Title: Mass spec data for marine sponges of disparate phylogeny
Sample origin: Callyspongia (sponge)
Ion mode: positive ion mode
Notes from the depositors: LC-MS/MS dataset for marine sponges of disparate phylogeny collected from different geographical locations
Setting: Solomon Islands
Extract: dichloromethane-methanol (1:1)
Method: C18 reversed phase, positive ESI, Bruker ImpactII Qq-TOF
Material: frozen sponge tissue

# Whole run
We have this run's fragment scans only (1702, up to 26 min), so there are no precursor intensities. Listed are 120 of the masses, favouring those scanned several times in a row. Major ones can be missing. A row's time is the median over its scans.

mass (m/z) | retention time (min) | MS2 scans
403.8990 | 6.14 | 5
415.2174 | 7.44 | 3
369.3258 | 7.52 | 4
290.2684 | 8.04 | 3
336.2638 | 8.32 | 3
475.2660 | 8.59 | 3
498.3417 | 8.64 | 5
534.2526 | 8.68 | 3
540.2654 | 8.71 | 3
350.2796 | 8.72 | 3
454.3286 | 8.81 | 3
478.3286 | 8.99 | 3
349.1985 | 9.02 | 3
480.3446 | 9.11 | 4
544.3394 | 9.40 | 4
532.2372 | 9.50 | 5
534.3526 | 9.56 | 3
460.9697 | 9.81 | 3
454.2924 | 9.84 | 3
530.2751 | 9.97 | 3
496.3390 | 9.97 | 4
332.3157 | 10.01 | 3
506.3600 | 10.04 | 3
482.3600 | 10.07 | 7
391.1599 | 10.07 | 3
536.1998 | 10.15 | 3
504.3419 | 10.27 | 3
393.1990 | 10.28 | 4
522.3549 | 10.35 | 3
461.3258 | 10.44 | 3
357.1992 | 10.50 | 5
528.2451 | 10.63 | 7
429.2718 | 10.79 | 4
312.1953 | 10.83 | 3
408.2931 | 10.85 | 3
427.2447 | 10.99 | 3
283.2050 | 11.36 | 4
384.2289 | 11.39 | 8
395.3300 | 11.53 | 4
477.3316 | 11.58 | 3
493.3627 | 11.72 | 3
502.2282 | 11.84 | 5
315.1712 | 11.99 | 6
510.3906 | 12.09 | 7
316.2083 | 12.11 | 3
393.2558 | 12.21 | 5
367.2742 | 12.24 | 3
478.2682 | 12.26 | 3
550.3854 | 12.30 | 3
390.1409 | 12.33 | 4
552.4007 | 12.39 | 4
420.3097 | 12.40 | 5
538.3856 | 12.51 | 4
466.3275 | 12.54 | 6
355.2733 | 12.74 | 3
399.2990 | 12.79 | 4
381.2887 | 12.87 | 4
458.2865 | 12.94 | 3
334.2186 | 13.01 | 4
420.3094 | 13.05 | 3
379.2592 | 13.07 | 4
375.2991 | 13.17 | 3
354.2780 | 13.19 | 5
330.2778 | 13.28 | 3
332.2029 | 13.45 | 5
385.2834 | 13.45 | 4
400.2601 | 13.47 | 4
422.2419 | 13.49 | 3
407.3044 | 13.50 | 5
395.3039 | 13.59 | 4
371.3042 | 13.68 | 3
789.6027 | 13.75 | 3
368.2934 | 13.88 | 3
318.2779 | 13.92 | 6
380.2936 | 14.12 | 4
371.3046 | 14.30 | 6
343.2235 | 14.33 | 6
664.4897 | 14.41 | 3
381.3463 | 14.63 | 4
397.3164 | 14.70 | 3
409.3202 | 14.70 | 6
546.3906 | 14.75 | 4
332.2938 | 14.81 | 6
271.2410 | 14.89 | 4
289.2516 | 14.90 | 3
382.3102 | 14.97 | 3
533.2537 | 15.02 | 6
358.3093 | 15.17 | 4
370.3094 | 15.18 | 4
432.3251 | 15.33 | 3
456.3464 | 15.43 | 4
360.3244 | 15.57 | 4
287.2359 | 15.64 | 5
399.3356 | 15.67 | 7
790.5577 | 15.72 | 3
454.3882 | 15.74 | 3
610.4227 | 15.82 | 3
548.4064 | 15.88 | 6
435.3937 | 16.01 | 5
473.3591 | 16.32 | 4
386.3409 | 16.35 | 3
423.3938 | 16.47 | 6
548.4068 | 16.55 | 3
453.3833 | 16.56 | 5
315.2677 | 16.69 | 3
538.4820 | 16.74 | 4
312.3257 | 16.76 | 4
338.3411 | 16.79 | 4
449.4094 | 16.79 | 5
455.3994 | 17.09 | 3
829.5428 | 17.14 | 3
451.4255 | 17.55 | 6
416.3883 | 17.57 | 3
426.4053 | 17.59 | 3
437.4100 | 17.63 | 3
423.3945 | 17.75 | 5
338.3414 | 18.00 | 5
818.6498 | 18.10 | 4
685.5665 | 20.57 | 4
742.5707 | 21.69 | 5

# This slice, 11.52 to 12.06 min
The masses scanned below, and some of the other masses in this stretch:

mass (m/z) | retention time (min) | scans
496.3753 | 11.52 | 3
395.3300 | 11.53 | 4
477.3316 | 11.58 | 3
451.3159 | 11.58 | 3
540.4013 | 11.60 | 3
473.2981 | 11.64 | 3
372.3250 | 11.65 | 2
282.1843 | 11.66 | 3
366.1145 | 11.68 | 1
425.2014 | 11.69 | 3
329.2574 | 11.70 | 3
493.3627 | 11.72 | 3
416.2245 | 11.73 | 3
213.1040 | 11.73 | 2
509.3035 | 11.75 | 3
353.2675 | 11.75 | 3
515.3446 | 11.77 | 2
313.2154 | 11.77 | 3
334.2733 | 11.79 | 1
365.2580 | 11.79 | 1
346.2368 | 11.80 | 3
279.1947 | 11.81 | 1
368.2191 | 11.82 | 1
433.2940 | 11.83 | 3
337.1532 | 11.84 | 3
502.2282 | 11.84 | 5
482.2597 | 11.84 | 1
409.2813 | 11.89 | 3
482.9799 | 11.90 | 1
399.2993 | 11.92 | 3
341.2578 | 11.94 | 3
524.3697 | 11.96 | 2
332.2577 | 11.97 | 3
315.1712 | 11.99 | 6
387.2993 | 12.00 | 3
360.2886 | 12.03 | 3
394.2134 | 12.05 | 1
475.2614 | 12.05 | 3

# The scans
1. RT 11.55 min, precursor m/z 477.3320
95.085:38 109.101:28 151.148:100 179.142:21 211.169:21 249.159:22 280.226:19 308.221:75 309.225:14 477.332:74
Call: Tentative composition C30H46NaO3+. This ion alone may not settle the call. Estimated probability 0.80.
Peak formulas, by exact mass:
  477.332 C30H46NaO3+ precursor
  211.169 C13H23O2+
  179.142 C12H19O+
  151.148 C11H19+
  109.101 C8H13+
  95.085 C7H11+

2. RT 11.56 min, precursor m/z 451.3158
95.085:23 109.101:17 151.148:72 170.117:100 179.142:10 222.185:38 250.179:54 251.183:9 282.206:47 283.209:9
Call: Tentative composition C25H43N2O5+. Estimated probability 0.59.
Peak formulas, by exact mass:
  282.206 C16H28NO3+
  250.179 C15H24NO2+
  222.185 C14H24NO+
  179.142 C12H19O+
  170.117 C9H16NO2+
  151.148 C11H19+
  109.101 C8H13+
  95.085 C7H11+

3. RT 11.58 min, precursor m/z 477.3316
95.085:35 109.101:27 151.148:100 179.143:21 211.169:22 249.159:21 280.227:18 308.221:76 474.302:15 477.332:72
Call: Tentative composition C30H46NaO3+. This ion alone may not settle the call. Estimated probability 0.83.
Peak formulas, by exact mass:
  477.332 C30H46NaO3+ precursor
  211.169 C13H23O2+
  179.143 C12H19O+
  151.148 C11H19+
  109.101 C8H13+
  95.085 C7H11+

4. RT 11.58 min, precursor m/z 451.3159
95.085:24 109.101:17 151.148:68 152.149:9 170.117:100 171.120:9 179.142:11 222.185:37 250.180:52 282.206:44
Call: Tentative composition C25H43N2O5+. Estimated probability 0.59.
Peak formulas, by exact mass:
  282.206 C16H28NO3+
  250.180 C15H24NO2+
  222.185 C14H24NO+
  179.142 C12H19O+
  170.117 C9H16NO2+
  151.148 C11H19+
  109.101 C8H13+
  95.085 C7H11+

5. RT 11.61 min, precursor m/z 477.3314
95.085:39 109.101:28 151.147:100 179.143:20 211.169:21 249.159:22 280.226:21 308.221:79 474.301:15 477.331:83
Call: Tentative composition C30H46NaO3+. This ion alone may not settle the call. Estimated probability 0.75.
Peak formulas, by exact mass:
  477.331 C30H46NaO3+ precursor
  211.169 C13H23O2+
  179.143 C12H19O+
  151.147 C11H19+
  109.101 C8H13+
  95.085 C7H11+

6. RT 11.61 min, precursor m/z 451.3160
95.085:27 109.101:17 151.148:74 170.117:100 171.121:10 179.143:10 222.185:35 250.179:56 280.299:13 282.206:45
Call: Tentative composition C25H43N2O5+. Estimated probability 0.59.
Peak formulas, by exact mass:
  282.206 C16H28NO3+
  280.299 C19H38N+
  250.179 C15H24NO2+
  222.185 C14H24NO+
  179.143 C12H19O+
  170.117 C9H16NO2+
  151.148 C11H19+
  109.101 C8H13+
  95.085 C7H11+

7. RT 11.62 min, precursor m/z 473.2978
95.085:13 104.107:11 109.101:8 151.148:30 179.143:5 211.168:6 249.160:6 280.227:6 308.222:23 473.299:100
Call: Low-mass fragments fit 151.148 C11H19+, 109.101 C8H13+, 104.107 C5H14NO+, 95.085 C7H11+. Commonly read as 104.107 (choline), though other structures fit. Tentative formulas, best first: C27H41N2O5+, score 0.08. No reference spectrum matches.

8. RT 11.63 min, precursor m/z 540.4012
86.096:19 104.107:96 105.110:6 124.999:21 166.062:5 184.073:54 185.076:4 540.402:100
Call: Ion formula C27H59NO7P+; adduct and structure open. Estimated probability 1.00.
Peak formulas, by exact mass:
  540.402 C27H59NO7P+ precursor
  184.073 C5H15NO4P+
  166.062 C5H13NO3P+
  124.999 C2H6O4P+
  104.107 C5H14NO+
  86.096 C5H12N+

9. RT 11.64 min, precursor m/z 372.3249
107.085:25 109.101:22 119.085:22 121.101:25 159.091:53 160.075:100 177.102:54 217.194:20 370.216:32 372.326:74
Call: Low-mass fragments fit 159.091 C10H11N2+, 121.101 C9H13+, 119.085 C9H11+, 109.101 C8H13+, 107.085 C8H11+. Commonly read as 159.091 (tryptophan immonium), though other structures fit. No confident formula. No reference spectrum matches.

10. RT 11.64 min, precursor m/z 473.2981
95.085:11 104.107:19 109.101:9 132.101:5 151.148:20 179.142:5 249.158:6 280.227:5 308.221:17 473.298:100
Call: Low-mass fragments fit 151.148 C11H19+, 109.101 C8H13+, 104.107 C5H14NO+, 95.085 C7H11+. Commonly read as 104.107 (choline), though other structures fit. Tentative formulas, best first: C27H41N2O5+, score 0.14. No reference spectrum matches.

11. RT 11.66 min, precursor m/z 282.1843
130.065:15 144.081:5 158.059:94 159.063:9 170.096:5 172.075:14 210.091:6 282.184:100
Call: Ion C19H24NO+, likely [M+H]+ of C19H23NO; structure open. Estimated probability 0.90.
Peak formulas, by exact mass:
  282.184 C19H24NO+ precursor
  210.091 C14H12NO+ loss of C5H12
  172.075 C11H10NO+
  170.096 C12H12N+
  158.059 C10H8NO+
  144.081 C10H10N+
  130.065 C9H8N+

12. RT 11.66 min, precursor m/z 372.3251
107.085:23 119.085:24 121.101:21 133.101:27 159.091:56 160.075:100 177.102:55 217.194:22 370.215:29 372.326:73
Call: Low-mass fragments fit 159.091 C10H11N2+, 133.101 C10H13+, 121.101 C9H13+, 119.085 C9H11+, 107.085 C8H11+. Commonly read as 159.091 (tryptophan immonium), though other structures fit. No confident formula. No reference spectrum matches.

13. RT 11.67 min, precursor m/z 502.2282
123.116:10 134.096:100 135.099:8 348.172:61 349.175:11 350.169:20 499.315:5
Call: Low-mass fragments fit 134.096 C9H12N+, 123.116 C9H15+. No confident formula. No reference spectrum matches.

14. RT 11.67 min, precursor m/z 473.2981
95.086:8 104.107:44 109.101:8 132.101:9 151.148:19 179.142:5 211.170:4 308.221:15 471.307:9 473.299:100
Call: Low-mass fragments fit 151.148 C11H19+, 109.101 C8H13+, 104.107 C5H14NO+, 95.086 C7H11+. Commonly read as 104.107 (choline), though other structures fit. Tentative formulas, best first: C27H41N2O5+, score 0.18. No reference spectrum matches.

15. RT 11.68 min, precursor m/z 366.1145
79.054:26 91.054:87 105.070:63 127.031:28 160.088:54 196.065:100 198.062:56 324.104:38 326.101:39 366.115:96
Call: Tentatively Taveuniamide F, CC(=O)NC(CCCC#CC=CCl)CCCCCCC(Cl)Cl or a related isomer (C17H26Cl3NO, [M+H]+). Estimated probability 0.67.
Peak formulas, by exact mass:
  366.115 C17H27Cl3NO+ precursor
  324.104 C15H25Cl3N+ loss of C2H2O
  196.065 C8H16Cl2N+
  160.088 C8H15ClN+
  127.031 C7H8Cl+
  105.070 C8H9+
  91.054 C7H7+
  79.054 C6H7+

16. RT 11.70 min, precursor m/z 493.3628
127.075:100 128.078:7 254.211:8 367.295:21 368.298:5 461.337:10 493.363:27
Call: Ion C28H49N2O5+, likely [M+H]+ of C28H48N2O5; structure open. Estimated probability 0.73.
Peak formulas, by exact mass:
  493.363 C28H49N2O5+ precursor
  461.337 C27H45N2O4+ loss of CH4O
  367.295 C21H39N2O3+
  254.211 C15H28NO2+
  127.075 C7H11O2+

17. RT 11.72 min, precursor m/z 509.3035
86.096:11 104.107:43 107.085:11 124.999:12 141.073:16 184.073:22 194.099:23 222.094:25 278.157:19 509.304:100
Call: Low-mass fragments fit 107.085 C8H11+, 104.107 C5H14NO+, 86.096 C5H12N+. Commonly read as 104.107 (choline), though other structures fit. Tentative formulas, best first: C27H45N2O5S+, score 0.30. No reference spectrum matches.

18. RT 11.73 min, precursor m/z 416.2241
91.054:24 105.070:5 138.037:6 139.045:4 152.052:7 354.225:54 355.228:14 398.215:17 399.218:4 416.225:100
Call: Ion C24H34NO3S+, likely [M+H]+ of C24H33NO3S; structure open. Estimated probability 0.94.
Peak formulas, by exact mass:
  416.225 C24H34NO3S+ precursor
  398.215 C24H32NO2S+ loss of H2O
  354.225 C23H32NS+ loss of CH2O3
  152.052 C8H10NS+
  138.037 C7H8NS+
  105.070 C8H9+
  91.054 C7H7+

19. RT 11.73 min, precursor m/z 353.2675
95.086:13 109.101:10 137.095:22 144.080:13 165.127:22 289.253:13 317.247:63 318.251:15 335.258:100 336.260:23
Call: Ion C21H37O4+, likely [M+H]+ of C21H36O4; structure open. Estimated probability 0.88.
Peak formulas, by exact mass:
  335.258 C21H35O3+ loss of H2O
  317.247 C21H33O2+ loss of 2 H2O
  289.253 C20H33O+ loss of CH2O2 + H2O
  165.127 C11H17O+
  137.095 C9H13O+
  109.101 C8H13+
  95.086 C7H11+

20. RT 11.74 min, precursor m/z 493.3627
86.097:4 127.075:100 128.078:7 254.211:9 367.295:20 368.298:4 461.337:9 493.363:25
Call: Ion C28H49N2O5+, likely [M+H]+ of C28H48N2O5; structure open. Estimated probability 0.73. Likely class: Carboxylic acids and derivatives.
Peak formulas, by exact mass:
  493.363 C28H49N2O5+ precursor
  461.337 C27H45N2O4+ loss of CH4O
  367.295 C21H39N2O3+
  254.211 C15H28NO2+
  127.075 C7H11O2+
  86.097 C5H12N+

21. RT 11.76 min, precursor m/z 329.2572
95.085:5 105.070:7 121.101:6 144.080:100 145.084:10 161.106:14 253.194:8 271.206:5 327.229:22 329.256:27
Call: Ion C21H33N2O+, likely [M+H]+ of C21H32N2O; structure open. Estimated probability 0.88.
Peak formulas, by exact mass:
  329.256 C21H33N2O+ precursor
  271.206 C19H27O+ loss of C2H6N2
  253.194 C19H25+ loss of C2H8N2O
  161.106 C10H13N2+
  144.080 C10H10N+
  121.101 C9H13+
  105.070 C8H9+
  95.085 C7H11+
Ranked candidates for C21H32N2O [M+H]+:
  7% tryptamine-C11:0, CCCCCCCCCCC(=O)NCCc1c[nH]c2ccccc12 (in silico)
  93% not listed

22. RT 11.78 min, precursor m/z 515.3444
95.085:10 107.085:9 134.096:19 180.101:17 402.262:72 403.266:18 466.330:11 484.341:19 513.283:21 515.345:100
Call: Comes out with scan 16, and the two masses fit one molecule, C28H48N2O5, as [M+H]+ there and [M+Na]+ here. Without that clue: Low-mass fragments fit 134.096 C9H12N+, 107.085 C8H11+, 95.085 C7H11+. No confident formula. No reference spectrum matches.

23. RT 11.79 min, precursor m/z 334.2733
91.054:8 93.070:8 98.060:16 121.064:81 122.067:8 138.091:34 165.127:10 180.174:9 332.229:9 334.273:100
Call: Tentative composition C21H36NO2+. Estimated probability 0.80.
Peak formulas, by exact mass:
  334.273 C21H36NO2+ precursor
  180.174 C12H22N+
  165.127 C11H17O+
  138.091 C8H12NO+
  121.064 C8H9O+
  98.060 C5H8NO+
  93.070 C7H9+
  91.054 C7H7+

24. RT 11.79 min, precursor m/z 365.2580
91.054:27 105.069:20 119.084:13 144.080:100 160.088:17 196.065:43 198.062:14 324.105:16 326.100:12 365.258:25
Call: Tentative composition C24H33N2O+. Estimated probability 0.75.
Peak formulas, by exact mass:
  365.258 C24H33N2O+ precursor
  160.088 C11H12O+•
  144.080 C10H10N+
  119.084 C9H11+
  105.069 C8H9+
  91.054 C7H7+

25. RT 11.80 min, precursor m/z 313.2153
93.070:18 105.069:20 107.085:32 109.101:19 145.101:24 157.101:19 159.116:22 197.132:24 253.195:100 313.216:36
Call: Ion formula C21H29O2+; adduct and structure open. Estimated probability 1.00.
Peak formulas, by exact mass:
  313.216 C21H29O2+ precursor
  253.195 C19H25+ loss of C2H4O2
  197.132 C15H17+
  159.116 C12H15+
  157.101 C12H13+
  145.101 C11H13+
  109.101 C8H13+
  107.085 C8H11+
  105.069 C8H9+
  93.070 C7H9+

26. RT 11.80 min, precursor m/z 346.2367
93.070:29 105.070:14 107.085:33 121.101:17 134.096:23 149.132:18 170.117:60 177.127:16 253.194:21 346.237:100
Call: Ion formula C21H32NO3+; adduct and structure open. Estimated probability 0.99.
Peak formulas, by exact mass:
  346.237 C21H32NO3+ precursor
  253.194 C19H25+ loss of C2H7NO3
  177.127 C12H17O+
  170.117 C9H16NO2+
  149.132 C11H17+
  134.096 C9H12N+
  121.101 C9H13+
  107.085 C8H11+
  105.070 C8H9+
  93.070 C7H9+

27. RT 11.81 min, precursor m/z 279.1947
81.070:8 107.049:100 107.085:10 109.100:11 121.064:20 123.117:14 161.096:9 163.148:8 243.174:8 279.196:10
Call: Ion C17H27O3+, likely [M+H]+ of C17H26O3; structure open. Estimated probability 0.70.
Peak formulas, by exact mass:
  279.196 C17H27O3+ precursor
  243.174 C17H23O+ loss of 2 H2O
  163.148 C12H19+
  161.096 C11H13O+
  123.117 C9H15+
  121.064 C8H9O+
  109.100 C8H13+
  107.085 C8H11+
  107.049 C7H7O+
  81.070 C6H9+
Ranked candidates for C17H26O3 [M+H]+:
  33% 11-(4-hydroxyphenyl)undecanoic acid, O=C(O)CCCCCCCCCCc1ccc(O)cc1
  67% not listed

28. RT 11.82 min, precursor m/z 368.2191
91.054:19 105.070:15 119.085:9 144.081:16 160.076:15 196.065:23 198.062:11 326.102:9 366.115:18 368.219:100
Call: Ion formula C21H31NNaO3+; adduct and structure open. This ion alone may not settle the call. Estimated probability 0.97.
Peak formulas, by exact mass:
  368.219 C21H31NNaO3+ precursor
  160.076 C10H10NO+
  144.081 C10H10N+
  119.085 C9H11+
  105.070 C8H9+
  91.054 C7H7+

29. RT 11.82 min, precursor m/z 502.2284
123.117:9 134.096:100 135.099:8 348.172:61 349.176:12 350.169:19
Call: Low-mass fragments fit 134.096 C9H12N+, 123.117 C9H15+. No confident formula. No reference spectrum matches.

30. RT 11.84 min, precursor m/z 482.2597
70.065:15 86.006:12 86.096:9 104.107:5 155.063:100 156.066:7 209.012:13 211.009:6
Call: Low-mass fragments fit 86.096 C5H12N+, 70.065 C4H8N+. No confident formula. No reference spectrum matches.

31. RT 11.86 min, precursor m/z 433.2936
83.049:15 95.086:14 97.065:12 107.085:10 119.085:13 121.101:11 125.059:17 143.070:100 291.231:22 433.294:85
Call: Ion formula C26H41O5+; adduct and structure open. Estimated probability 1.00.
Peak formulas, by exact mass:
  433.294 C26H41O5+ precursor
  291.231 C19H31O2+
  143.070 C7H11O3+
  125.059 C7H9O2+
  121.101 C9H13+
  119.085 C9H11+
  107.085 C8H11+
  97.065 C6H9O+
  95.086 C7H11+
  83.049 C5H7O+

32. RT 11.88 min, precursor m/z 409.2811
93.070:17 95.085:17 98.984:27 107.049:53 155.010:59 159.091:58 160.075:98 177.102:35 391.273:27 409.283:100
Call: Low-mass fragments fit 159.091 C10H11N2+, 95.085 C7H11+, 93.070 C7H9+. Commonly read as 159.091 (tryptophan immonium), though other structures fit. No confident formula. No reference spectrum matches.

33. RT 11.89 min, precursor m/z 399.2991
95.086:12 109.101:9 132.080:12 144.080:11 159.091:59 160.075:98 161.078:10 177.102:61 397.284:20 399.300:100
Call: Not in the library, but it fragments like FA 18:1 amide of serotonin offset by -42.0470 = -C3H6. Formula C25H38N2O2, [M+H]+. Most simply C3H6 fewer (shorter chain), position undetermined. The scaffold is a hypothesis.
Peak formulas, by exact mass:
  399.300 C25H39N2O2+ precursor
  177.102 C10H13N2O+
  160.075 C10H10NO+
  159.091 C10H11N2+
  132.080 C9H10N+
  109.101 C8H13+
  95.086 C7H11+

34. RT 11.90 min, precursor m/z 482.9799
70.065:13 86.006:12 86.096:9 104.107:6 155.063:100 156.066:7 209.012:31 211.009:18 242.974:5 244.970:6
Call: Low-mass fragments fit 104.107 C5H14NO+, 86.096 C5H12N+, 70.065 C4H8N+. No confident formula. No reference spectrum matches.

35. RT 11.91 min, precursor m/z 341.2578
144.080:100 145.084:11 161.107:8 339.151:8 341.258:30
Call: Ion C22H33N2O+, likely [M+H]+ of C22H32N2O; structure open. Estimated probability 0.87.
Peak formulas, by exact mass:
  341.258 C22H33N2O+ precursor
  161.107 C10H13N2+
  144.080 C10H10N+

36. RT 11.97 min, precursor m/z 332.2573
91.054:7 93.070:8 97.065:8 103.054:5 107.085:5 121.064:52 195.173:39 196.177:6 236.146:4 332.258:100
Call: Ion formula C21H34NO2+; adduct and structure open. Estimated probability 1.00.
Peak formulas, by exact mass:
  332.258 C21H34NO2+ precursor
  195.173 C13H23O+
  121.064 C8H9O+
  107.085 C8H11+
  103.054 C8H7+
  97.065 C6H9O+
  93.070 C7H9+
  91.054 C7H7+

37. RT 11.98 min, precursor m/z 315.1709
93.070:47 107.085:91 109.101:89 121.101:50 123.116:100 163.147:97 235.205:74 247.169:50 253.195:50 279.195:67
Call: Losses from the precursor: HCl to 279.195, HPO3 to 235.205. Low-mass fragments fit 163.147 C12H19+, 123.116 C9H15+, 121.101 C9H13+, 109.101 C8H13+, 107.085 C8H11+, 93.070 C7H9+. Tentative formulas, best first: C16H28O4P+, score 0.10. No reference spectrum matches.

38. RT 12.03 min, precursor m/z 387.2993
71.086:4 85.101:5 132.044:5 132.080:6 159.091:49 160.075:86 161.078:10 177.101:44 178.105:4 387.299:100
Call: Ion C24H39N2O2+, likely [M+H]+ of C24H38N2O2; structure open. Estimated probability 0.93.
Peak formulas, by exact mass:
  387.299 C24H39N2O2+ precursor
  177.101 C10H13N2O+
  160.075 C10H10NO+
  159.091 C10H11N2+
  132.080 C9H10N+
  132.044 C8H6NO+
  85.101 C6H13+
  71.086 C5H11+
Ranked candidates for C24H38N2O2 [M+H]+:
  11% N-[2-(5-hydroxy-1H-indol-3-yl)ethyl]tetradecanamide, CCCCCCCCCCCCCC(=O)NCCc1c[nH]c2ccc(O)cc12 (in silico)
  89% not listed

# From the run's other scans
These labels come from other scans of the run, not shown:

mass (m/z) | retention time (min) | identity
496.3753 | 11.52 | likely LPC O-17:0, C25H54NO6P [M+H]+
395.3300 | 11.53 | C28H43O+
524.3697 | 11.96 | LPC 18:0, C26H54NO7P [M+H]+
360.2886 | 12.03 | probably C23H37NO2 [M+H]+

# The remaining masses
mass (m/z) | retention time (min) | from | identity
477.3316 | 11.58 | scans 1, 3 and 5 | tentatively C30H46NaO3+
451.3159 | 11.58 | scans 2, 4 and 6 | tentatively C25H43N2O5+
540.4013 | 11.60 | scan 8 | C27H59NO7P+
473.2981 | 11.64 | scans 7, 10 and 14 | unlabelled
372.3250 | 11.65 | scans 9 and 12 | unlabelled
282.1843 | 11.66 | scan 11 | probably C19H23NO [M+H]+
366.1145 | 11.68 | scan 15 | tentatively Taveuniamide F or an isomer, C17H26Cl3NO [M+H]+
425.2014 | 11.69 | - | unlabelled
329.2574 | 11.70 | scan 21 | probably C21H32N2O [M+H]+
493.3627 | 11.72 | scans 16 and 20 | probably C28H48N2O5 [M+H]+
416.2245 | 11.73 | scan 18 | probably C24H33NO3S [M+H]+
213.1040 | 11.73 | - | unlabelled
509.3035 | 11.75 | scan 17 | unlabelled
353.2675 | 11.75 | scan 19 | probably C21H36O4 [M+H]+
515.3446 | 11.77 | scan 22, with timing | probably [M+Na]+ of the molecule that gives 493.3627 (C28H48N2O5)
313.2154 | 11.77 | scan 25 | C21H29O2+
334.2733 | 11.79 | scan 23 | tentatively C21H36NO2+
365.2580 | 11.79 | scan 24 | tentatively C24H33N2O+
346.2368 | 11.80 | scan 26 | C21H32NO3+
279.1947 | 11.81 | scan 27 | probably C17H26O3 [M+H]+
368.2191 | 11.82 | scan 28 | probably C21H31NNaO3+
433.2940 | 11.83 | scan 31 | C26H41O5+
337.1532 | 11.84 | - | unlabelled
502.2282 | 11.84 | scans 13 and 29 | unlabelled
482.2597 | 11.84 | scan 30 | unlabelled
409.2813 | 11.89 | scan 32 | unlabelled
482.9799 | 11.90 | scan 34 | unlabelled
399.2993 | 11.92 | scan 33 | probably C25H38N2O2 [M+H]+
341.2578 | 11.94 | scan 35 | probably C22H32N2O [M+H]+
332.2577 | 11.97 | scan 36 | C21H34NO2+
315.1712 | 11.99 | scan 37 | unlabelled
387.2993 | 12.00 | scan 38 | probably C24H38N2O2 [M+H]+
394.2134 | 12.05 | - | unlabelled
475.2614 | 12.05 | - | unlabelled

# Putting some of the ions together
- At 11.72 min, 2 masses probably come from one molecule, C28H48N2O5: 493.3627 [M+H]+ and 515.3446 [M+Na]+.